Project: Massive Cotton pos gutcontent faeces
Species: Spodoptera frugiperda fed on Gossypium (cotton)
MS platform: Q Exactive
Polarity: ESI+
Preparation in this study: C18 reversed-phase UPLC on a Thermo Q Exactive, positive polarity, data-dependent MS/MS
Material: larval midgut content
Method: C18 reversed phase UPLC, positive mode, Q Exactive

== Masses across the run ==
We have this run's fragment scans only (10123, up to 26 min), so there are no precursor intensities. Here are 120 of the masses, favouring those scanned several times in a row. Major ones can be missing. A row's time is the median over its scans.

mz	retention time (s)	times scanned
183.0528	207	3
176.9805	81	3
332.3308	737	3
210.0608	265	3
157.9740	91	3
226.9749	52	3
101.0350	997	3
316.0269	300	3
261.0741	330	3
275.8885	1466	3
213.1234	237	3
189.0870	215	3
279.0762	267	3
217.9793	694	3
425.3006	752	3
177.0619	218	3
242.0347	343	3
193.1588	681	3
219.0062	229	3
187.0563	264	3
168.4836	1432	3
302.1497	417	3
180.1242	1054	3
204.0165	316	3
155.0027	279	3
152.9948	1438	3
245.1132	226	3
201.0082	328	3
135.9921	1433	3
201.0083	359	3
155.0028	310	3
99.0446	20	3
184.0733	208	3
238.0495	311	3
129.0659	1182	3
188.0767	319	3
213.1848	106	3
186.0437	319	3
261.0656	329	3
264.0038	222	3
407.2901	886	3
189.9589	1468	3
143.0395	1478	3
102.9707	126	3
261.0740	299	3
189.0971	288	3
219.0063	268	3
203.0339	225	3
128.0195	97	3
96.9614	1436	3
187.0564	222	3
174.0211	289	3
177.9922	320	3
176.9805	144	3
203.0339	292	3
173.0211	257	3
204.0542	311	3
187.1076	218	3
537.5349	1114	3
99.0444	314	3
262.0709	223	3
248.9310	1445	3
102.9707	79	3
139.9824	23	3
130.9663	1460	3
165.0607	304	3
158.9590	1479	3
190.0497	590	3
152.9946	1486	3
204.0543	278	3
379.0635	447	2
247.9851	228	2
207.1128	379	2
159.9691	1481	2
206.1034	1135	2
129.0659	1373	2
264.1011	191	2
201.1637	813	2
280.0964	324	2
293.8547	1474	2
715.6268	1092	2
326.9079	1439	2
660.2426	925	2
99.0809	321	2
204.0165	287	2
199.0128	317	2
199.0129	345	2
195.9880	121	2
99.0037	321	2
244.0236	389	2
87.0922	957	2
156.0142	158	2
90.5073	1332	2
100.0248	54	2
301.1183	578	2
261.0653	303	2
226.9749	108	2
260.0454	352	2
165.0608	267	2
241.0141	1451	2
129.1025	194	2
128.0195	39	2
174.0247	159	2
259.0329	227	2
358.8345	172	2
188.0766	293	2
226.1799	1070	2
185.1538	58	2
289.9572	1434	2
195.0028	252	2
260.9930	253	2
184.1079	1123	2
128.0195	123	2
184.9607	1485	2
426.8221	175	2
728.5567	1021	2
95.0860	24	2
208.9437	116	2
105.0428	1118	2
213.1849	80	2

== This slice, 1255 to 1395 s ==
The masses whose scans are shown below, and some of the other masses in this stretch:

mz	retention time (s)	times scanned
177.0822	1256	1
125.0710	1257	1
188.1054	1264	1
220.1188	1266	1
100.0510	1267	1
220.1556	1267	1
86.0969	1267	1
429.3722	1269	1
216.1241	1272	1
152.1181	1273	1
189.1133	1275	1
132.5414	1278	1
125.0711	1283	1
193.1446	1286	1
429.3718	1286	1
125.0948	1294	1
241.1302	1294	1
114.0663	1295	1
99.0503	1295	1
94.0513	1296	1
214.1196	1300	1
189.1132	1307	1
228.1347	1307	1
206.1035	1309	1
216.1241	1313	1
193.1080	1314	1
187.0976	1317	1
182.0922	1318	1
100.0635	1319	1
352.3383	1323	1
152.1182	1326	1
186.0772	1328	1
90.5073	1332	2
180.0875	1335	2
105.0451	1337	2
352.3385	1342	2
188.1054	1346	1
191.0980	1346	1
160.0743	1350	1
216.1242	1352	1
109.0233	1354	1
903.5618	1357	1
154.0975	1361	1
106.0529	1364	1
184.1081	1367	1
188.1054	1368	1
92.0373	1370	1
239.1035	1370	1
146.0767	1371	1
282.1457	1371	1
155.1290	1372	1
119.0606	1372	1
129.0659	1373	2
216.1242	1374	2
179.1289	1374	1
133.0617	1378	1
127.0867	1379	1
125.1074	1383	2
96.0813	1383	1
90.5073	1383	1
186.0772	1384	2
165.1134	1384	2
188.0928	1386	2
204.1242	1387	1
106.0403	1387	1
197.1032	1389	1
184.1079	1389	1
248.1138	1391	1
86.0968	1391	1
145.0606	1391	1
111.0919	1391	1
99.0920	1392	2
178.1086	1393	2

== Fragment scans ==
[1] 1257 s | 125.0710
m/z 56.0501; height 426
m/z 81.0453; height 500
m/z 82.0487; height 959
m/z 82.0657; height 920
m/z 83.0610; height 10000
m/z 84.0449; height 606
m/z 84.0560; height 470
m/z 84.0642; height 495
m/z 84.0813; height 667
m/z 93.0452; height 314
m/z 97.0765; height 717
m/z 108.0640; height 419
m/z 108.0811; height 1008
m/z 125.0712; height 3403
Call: Ion C6H9N2O+, likely [M+H]+ of C6H8N2O; structure open. Estimated probability 0.77.
Peak assignments: m/z 56.0501 C3H6N+; m/z 81.0453 C4H5N2+; m/z 82.0657 C5H8N+; m/z 83.0610 C4H7N2+; m/z 84.0449 C4H6NO+; m/z 97.0765 C5H9N2+; m/z 125.0712 C6H9N2O+ precursor

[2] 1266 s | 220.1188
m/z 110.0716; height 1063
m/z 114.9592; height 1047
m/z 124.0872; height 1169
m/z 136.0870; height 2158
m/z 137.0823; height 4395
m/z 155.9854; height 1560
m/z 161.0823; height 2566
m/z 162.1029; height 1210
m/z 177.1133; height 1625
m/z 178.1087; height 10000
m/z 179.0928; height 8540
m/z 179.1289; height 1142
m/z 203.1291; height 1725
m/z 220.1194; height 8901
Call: Best ion formula, uncertain: C10H14N5O+. Estimated probability 0.69.
Peak assignments: m/z 110.0716 C5H8N3+; m/z 124.0872 C6H10N3+; m/z 136.0870 C7H10N3+; m/z 137.0823 C6H9N4+; m/z 161.0823 C8H9N4+; m/z 162.1029 C9H12N3+; m/z 178.1087 C8H12N5+; m/z 179.0928 C8H11N4O+; m/z 220.1194 C10H14N5O+ precursor

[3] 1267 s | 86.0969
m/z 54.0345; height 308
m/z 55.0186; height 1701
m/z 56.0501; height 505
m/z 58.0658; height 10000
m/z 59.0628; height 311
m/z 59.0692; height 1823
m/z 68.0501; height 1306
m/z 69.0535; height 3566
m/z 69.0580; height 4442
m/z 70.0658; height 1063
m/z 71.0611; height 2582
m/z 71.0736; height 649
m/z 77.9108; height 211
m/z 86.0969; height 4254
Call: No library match. Formula: undetermined. Mass differences fit C2H4 to 58.0658. Small ions: 70.0658 C4H8N+, 58.0658 C3H8N+, 56.0501 C3H6N+.

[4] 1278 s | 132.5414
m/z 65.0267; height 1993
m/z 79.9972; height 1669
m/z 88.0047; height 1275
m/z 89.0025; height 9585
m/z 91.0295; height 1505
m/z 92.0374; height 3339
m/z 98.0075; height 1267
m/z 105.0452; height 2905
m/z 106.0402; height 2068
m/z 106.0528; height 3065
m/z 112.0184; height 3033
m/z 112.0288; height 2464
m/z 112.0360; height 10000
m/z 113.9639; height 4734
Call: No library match. Formula: undetermined.

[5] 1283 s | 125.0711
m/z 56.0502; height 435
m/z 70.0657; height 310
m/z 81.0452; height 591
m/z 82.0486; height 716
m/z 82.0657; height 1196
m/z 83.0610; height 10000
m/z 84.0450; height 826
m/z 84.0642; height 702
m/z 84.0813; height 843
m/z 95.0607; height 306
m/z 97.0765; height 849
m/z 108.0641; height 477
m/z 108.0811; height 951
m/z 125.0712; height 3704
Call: Ion C6H9N2O+, likely [M+H]+ of C6H8N2O; structure open. Estimated probability 0.76.
Peak assignments: m/z 56.0502 C3H6N+; m/z 81.0452 C4H5N2+; m/z 82.0657 C5H8N+; m/z 83.0610 C4H7N2+; m/z 84.0450 C4H6NO+; m/z 97.0765 C5H9N2+; m/z 125.0712 C6H9N2O+ precursor

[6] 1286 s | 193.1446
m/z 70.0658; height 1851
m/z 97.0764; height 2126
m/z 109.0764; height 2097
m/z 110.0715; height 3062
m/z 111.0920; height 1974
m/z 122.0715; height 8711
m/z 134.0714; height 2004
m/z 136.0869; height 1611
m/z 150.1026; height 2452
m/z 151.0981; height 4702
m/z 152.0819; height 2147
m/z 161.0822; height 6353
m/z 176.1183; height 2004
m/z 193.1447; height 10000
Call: Best ion formula, uncertain: C10H17N4+. This spectrum alone may not be enough to confirm it. Estimated probability 0.84.
Peak assignments: m/z 70.0658 C4H8N+; m/z 97.0764 C5H9N2+; m/z 109.0764 C6H9N2+; m/z 110.0715 C5H8N3+; m/z 111.0920 C6H11N2+; m/z 122.0715 C6H8N3+; m/z 134.0714 C7H8N3+; m/z 136.0869 C7H10N3+; m/z 150.1026 C8H12N3+; m/z 151.0981 C7H11N4+; m/z 176.1183 C10H14N3+; m/z 193.1447 C10H17N4+ precursor

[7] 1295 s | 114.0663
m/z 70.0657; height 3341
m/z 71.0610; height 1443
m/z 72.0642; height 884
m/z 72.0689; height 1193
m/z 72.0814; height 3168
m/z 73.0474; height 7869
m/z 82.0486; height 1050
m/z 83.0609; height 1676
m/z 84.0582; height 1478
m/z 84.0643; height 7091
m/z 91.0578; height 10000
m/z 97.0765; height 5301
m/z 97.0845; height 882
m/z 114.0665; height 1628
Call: Ion C4H8N3O+, likely [M+H]+ of C4H7N3O; structure open. Some main peaks are unassigned, so the spectrum may be mixed.

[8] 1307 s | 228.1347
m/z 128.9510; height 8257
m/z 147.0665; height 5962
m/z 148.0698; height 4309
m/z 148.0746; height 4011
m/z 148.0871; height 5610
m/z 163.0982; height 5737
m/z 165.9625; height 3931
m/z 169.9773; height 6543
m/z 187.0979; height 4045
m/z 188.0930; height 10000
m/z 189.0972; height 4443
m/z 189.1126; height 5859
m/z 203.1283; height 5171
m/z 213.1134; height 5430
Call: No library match. Formula: undetermined. Small ions: 163.0982 C8H11N4+.

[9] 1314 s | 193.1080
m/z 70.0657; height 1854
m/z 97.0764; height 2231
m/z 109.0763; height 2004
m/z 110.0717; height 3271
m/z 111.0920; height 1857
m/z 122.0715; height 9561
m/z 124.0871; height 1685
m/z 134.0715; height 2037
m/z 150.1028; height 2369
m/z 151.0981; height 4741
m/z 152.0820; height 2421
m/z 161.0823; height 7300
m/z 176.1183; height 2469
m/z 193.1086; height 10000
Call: Best ion formula, uncertain: C9H13N4O+. Estimated probability 0.81.
Peak assignments: m/z 70.0657 C4H8N+; m/z 97.0764 C5H9N2+; m/z 109.0763 C6H9N2+; m/z 110.0717 C5H8N3+; m/z 111.0920 C6H11N2+; m/z 122.0715 C6H8N3+; m/z 124.0871 C6H10N3+; m/z 134.0715 C7H8N3+; m/z 150.1028 C8H12N3+; m/z 151.0981 C7H11N4+; m/z 152.0820 C7H10N3O+; m/z 161.0823 C8H9N4+; m/z 193.1086 C9H13N4O+ precursor

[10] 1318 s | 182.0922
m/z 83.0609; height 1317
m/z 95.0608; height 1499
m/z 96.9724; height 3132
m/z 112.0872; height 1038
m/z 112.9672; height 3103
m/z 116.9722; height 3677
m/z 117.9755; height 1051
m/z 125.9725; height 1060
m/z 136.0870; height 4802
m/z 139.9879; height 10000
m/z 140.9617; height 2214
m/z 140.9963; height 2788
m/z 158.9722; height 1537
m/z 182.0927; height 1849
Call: Best ion formula, uncertain: C8H12N3O2+. This spectrum alone may not be enough to confirm it. Some main peaks are unassigned, so the spectrum may be mixed.

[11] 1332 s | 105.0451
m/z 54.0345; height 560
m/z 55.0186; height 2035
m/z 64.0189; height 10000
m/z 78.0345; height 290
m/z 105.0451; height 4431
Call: Best ion formula, uncertain: C6H5N2+. May be an in-source fragment. Estimated probability 0.89.
Peak assignments: m/z 64.0189 C4H2N+; m/z 105.0451 C6H5N2+ precursor

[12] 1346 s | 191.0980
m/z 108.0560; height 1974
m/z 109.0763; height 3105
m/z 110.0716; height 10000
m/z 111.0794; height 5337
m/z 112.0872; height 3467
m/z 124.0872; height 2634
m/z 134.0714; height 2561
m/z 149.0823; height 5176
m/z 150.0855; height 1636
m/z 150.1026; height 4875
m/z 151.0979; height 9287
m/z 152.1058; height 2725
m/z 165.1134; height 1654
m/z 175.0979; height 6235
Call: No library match. Formula: undetermined. Small ions: 112.0872 C5H10N3+.

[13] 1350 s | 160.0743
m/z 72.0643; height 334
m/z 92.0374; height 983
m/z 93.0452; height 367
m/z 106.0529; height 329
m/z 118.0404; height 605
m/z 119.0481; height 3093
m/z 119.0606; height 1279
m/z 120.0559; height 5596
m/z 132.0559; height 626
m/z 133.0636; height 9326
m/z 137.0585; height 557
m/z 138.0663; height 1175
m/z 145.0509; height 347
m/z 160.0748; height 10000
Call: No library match. Formula: undetermined. Mass differences fit HCN to 133.0636. Small ions: 132.0559 C7H6N3+, 120.0559 C6H6N3+, 119.0606 C7H7N2+, 118.0404 C6H4N3+.

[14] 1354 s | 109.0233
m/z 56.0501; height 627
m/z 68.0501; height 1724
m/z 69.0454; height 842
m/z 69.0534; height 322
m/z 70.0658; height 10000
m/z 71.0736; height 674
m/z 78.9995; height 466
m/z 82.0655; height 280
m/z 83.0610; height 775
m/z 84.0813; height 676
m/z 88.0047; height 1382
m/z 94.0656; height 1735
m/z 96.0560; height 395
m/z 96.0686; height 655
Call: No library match. Formula: undetermined.

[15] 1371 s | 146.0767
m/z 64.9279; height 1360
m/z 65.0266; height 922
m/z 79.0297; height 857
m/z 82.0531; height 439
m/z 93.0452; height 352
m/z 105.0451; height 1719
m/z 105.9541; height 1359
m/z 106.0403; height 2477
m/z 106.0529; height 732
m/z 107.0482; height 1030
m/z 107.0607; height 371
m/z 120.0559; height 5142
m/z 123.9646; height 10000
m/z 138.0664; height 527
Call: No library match. Formula: undetermined.

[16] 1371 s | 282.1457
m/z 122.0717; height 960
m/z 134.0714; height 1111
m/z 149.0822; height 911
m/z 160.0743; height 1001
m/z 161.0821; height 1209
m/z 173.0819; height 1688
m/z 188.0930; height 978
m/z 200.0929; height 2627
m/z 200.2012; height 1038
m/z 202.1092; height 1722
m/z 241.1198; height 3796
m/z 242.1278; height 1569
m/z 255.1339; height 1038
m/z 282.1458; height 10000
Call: Best ion formula, uncertain: C14H16N7+. Estimated probability 0.61.
Peak assignments: m/z 122.0717 C6H8N3+; m/z 134.0714 C7H8N3+; m/z 149.0822 C7H9N4+; m/z 160.0743 C8H8N4+•; m/z 161.0821 C8H9N4+; m/z 173.0819 C9H9N4+; m/z 188.0930 C9H10N5+; m/z 200.0929 C10H10N5+; m/z 202.1092 C10H12N5+; m/z 241.1198 C12H13N6+; m/z 242.1278 C12H14N6+•; m/z 282.1458 C14H16N7+ precursor

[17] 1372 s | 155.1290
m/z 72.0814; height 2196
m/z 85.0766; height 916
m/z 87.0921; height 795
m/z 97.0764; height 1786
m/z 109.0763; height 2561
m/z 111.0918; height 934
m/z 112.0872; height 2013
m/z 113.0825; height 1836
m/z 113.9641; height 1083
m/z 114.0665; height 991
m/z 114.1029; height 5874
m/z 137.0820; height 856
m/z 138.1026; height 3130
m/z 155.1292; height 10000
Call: Composition C7H15N4+; not identified further. A better scan would help confirm this. Estimated probability 0.98.
Peak assignments: m/z 72.0814 C4H10N+; m/z 85.0766 C4H9N2+; m/z 87.0921 C4H11N2+; m/z 97.0764 C5H9N2+; m/z 109.0763 C6H9N2+; m/z 111.0918 C6H11N2+; m/z 112.0872 C5H10N3+; m/z 113.0825 C4H9N4+; m/z 114.1029 C5H12N3+; m/z 138.1026 C7H12N3+; m/z 155.1292 C7H15N4+ precursor

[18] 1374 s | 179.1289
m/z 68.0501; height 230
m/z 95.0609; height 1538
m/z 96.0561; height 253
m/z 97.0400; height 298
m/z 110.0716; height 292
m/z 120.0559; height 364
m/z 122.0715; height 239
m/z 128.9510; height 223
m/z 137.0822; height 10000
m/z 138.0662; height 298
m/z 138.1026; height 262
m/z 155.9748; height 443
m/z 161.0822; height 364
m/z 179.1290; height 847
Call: Ion C9H15N4+, likely [M+H]+ of C9H14N4; structure open. Estimated probability 0.71.
Peak assignments: m/z 95.0609 C5H7N2+; m/z 137.0822 C6H9N4+; m/z 179.1290 C9H15N4+ precursor

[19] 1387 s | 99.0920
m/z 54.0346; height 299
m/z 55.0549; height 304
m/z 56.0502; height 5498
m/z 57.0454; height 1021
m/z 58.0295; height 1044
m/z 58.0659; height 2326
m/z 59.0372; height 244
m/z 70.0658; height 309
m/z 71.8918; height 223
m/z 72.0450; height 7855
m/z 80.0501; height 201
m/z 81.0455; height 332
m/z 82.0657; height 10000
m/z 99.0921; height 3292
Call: Composition C5H11N2+; not identified further. Estimated probability 0.99.
Peak assignments: m/z 56.0502 C3H6N+; m/z 57.0454 C2H5N2+; m/z 58.0659 C3H8N+; m/z 82.0657 C5H8N+; m/z 99.0921 C5H11N2+ precursor

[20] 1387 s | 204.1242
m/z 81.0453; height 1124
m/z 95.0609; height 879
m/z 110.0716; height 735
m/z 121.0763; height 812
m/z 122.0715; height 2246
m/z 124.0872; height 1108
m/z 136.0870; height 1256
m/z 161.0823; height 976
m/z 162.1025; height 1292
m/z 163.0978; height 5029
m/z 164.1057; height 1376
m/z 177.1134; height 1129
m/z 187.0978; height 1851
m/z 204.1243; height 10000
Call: Composition C10H14N5+; not identified further. Estimated probability 1.00.
Peak assignments: m/z 81.0453 C4H5N2+; m/z 95.0609 C5H7N2+; m/z 110.0716 C5H8N3+; m/z 121.0763 C7H9N2+; m/z 122.0715 C6H8N3+; m/z 124.0872 C6H10N3+; m/z 136.0870 C7H10N3+; m/z 161.0823 C8H9N4+; m/z 162.1025 C9H12N3+; m/z 163.0978 C8H11N4+; m/z 164.1057 C8H12N4+•; m/z 187.0978 C10H11N4+; m/z 204.1243 C10H14N5+ precursor

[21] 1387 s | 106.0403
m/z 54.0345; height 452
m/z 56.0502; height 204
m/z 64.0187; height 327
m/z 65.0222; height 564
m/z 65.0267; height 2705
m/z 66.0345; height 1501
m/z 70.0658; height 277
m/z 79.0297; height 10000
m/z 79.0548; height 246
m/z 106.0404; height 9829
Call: Best ion formula, uncertain: C5H4N3+. Estimated probability 0.79.
Peak assignments: m/z 65.0267 C4H3N+•; m/z 66.0345 C4H4N+; m/z 79.0297 C4H3N2+; m/z 106.0404 C5H4N3+ precursor

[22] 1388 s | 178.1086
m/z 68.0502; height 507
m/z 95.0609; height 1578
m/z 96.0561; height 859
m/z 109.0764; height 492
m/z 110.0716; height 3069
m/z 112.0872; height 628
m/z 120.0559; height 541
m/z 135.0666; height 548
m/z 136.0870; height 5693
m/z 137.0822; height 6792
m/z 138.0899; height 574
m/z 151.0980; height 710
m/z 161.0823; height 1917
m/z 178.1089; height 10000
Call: Composition C8H12N5+; not identified further. Estimated probability 1.00.
Peak assignments: m/z 68.0502 C4H6N+; m/z 95.0609 C5H7N2+; m/z 96.0561 C4H6N3+; m/z 109.0764 C6H9N2+; m/z 110.0716 C5H8N3+; m/z 112.0872 C5H10N3+; m/z 120.0559 C6H6N3+; m/z 135.0666 C6H7N4+; m/z 136.0870 C7H10N3+; m/z 137.0822 C6H9N4+; m/z 151.0980 C7H11N4+; m/z 161.0823 C8H9N4+; m/z 178.1089 C8H12N5+ precursor

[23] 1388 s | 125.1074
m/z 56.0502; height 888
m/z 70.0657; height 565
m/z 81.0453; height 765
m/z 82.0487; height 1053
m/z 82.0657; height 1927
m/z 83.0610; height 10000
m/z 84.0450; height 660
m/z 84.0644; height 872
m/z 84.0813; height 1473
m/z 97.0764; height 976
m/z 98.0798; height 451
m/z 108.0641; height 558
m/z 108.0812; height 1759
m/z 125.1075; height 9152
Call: Composition C7H13N2+; not identified further. Estimated probability 0.99.
Peak assignments: m/z 56.0502 C3H6N+; m/z 70.0657 C4H8N+; m/z 81.0453 C4H5N2+; m/z 82.0657 C5H8N+; m/z 83.0610 C4H7N2+; m/z 84.0813 C5H10N+; m/z 97.0764 C5H9N2+; m/z 108.0812 C7H10N+; m/z 125.1075 C7H13N2+ precursor

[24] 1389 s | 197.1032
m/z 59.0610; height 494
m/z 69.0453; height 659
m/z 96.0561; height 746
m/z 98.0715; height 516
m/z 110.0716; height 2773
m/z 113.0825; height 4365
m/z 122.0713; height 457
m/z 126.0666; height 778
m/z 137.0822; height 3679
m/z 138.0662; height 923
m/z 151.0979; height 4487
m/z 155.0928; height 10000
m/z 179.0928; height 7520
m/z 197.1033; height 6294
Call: Ion C8H13N4O2+, likely [M+H]+ of C8H12N4O2; structure open. Estimated probability 0.87.
Peak assignments: m/z 59.0610 C2H7N2+; m/z 69.0453 C3H5N2+; m/z 96.0561 C4H6N3+; m/z 98.0715 C4H8N3+; m/z 110.0716 C5H8N3+; m/z 113.0825 C4H9N4+; m/z 122.0713 C6H8N3+; m/z 126.0666 C5H8N3O+; m/z 137.0822 C6H9N4+; m/z 138.0662 C6H8N3O+; m/z 151.0979 C7H11N4+; m/z 155.0928 C6H11N4O+; m/z 179.0928 C8H11N4O+; m/z 197.1033 C8H13N4O2+ precursor

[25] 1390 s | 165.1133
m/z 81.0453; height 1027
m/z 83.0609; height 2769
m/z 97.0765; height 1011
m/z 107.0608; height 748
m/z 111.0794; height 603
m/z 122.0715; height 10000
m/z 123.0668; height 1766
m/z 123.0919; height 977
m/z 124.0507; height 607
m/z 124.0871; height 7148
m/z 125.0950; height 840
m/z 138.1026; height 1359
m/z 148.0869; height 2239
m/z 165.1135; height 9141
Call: Composition C8H13N4+; not identified further. Estimated probability 1.00.
Peak assignments: m/z 81.0453 C4H5N2+; m/z 83.0609 C4H7N2+; m/z 97.0765 C5H9N2+; m/z 107.0608 C6H7N2+; m/z 122.0715 C6H8N3+; m/z 123.0668 C5H7N4+; m/z 123.0919 C7H11N2+; m/z 124.0871 C6H10N3+; m/z 138.1026 C7H12N3+; m/z 148.0869 C8H10N3+; m/z 165.1135 C8H13N4+ precursor

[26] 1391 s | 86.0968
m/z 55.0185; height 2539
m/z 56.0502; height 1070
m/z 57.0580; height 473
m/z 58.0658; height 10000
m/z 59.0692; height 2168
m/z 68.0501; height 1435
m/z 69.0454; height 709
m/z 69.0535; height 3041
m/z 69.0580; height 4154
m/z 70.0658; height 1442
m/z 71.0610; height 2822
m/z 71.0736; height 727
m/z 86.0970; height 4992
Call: Ion C5H12N+, likely [M+H]+ of C5H11N; structure open.

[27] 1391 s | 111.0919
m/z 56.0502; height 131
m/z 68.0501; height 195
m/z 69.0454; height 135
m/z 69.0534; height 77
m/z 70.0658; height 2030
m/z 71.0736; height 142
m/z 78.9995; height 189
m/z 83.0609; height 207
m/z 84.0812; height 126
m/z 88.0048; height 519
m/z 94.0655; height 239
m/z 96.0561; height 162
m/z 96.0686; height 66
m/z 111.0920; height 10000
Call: Composition C6H11N2+; not identified further. Estimated probability 1.00.
Peak assignments: m/z 56.0502 C3H6N+; m/z 68.0501 C4H6N+; m/z 69.0454 C3H5N2+; m/z 70.0658 C4H8N+; m/z 83.0609 C4H7N2+; m/z 84.0812 C5H10N+; m/z 94.0655 C6H8N+; m/z 111.0920 C6H11N2+ precursor

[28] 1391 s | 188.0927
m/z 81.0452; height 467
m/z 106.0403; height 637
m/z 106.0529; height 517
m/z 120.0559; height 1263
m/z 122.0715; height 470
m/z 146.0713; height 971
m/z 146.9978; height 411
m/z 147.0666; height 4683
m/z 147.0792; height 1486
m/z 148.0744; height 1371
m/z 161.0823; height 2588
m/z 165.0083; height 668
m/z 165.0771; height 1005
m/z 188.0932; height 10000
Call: Composition C9H10N5+; not identified further. Estimated probability 0.98.
Peak assignments: m/z 81.0452 C4H5N2+; m/z 106.0403 C5H4N3+; m/z 106.0529 C6H6N2+•; m/z 120.0559 C6H6N3+; m/z 122.0715 C6H8N3+; m/z 146.0713 C8H8N3+; m/z 147.0666 C7H7N4+; m/z 147.0792 C8H9N3+•; m/z 148.0744 C7H8N4+•; m/z 161.0823 C8H9N4+; m/z 188.0932 C9H10N5+ precursor

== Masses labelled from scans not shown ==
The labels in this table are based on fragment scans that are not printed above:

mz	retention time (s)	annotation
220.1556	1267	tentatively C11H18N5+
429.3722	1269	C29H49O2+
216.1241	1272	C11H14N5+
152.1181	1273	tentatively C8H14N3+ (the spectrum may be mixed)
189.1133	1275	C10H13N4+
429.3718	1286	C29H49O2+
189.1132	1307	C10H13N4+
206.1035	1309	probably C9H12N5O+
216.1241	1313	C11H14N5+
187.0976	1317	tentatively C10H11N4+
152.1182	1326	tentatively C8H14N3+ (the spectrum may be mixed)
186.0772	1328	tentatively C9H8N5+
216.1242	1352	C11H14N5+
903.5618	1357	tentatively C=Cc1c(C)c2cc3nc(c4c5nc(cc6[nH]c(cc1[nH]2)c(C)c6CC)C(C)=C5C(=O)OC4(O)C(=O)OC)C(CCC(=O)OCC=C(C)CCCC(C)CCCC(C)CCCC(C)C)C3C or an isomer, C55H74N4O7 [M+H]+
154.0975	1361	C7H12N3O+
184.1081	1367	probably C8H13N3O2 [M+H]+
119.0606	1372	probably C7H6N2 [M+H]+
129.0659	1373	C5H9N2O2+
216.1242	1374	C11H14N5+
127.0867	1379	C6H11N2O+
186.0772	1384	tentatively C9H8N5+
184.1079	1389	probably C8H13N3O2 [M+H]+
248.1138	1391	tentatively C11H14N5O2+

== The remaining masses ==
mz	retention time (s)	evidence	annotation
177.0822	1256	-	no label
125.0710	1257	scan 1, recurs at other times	probably C6H8N2O [M+H]+ (perhaps background, or a peak's tail)
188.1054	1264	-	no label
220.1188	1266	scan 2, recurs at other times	tentatively C10H14N5O+ (perhaps background, or a peak's tail)
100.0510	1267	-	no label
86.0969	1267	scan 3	no label
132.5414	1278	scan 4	no label
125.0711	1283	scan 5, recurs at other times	probably C6H8N2O [M+H]+ (perhaps background, or a peak's tail)
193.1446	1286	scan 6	tentatively C10H17N4+
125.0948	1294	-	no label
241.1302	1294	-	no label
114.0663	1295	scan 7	probably C4H7N3O [M+H]+ (the spectrum may be mixed)
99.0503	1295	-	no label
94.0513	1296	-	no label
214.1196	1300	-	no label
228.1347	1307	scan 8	no label
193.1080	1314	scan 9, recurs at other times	tentatively C9H13N4O+ (perhaps background, or a peak's tail)
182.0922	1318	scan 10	tentatively C8H12N3O2+ (the spectrum may be mixed)
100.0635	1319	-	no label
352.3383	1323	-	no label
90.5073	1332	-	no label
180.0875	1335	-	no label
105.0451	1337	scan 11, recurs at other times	tentatively C6H5N2+ (perhaps background, or a peak's tail)
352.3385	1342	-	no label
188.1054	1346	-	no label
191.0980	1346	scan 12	no label
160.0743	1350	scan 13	no label
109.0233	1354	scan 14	no label
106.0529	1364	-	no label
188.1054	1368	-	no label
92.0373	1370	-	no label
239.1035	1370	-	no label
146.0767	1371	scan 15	no label
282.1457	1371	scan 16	tentatively C14H16N7+
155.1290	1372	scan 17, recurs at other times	probably C7H15N4+ (perhaps background, or a peak's tail)
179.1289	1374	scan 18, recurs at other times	probably C9H14N4 [M+H]+ (perhaps background, or a peak's tail)
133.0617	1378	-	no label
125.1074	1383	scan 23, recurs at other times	C7H13N2+ (perhaps background, or a peak's tail)
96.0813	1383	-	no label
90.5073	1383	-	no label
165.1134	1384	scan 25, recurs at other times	C8H13N4+ (perhaps background, or a peak's tail)
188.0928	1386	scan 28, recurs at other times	C9H10N5+ (perhaps background, or a peak's tail)
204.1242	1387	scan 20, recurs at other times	C10H14N5+ (perhaps background, or a peak's tail)
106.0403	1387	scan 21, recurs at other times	tentatively C5H4N3+ (perhaps background, or a peak's tail)
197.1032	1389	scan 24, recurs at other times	probably C8H12N4O2 [M+H]+ (perhaps background, or a peak's tail)
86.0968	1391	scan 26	probably C5H11N [M+H]+
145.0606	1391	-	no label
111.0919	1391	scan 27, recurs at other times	C6H11N2+ (perhaps background, or a peak's tail)
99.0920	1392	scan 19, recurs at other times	C5H11N2+ (perhaps background, or a peak's tail)
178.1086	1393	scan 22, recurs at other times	C8H12N5+ (perhaps background, or a peak's tail)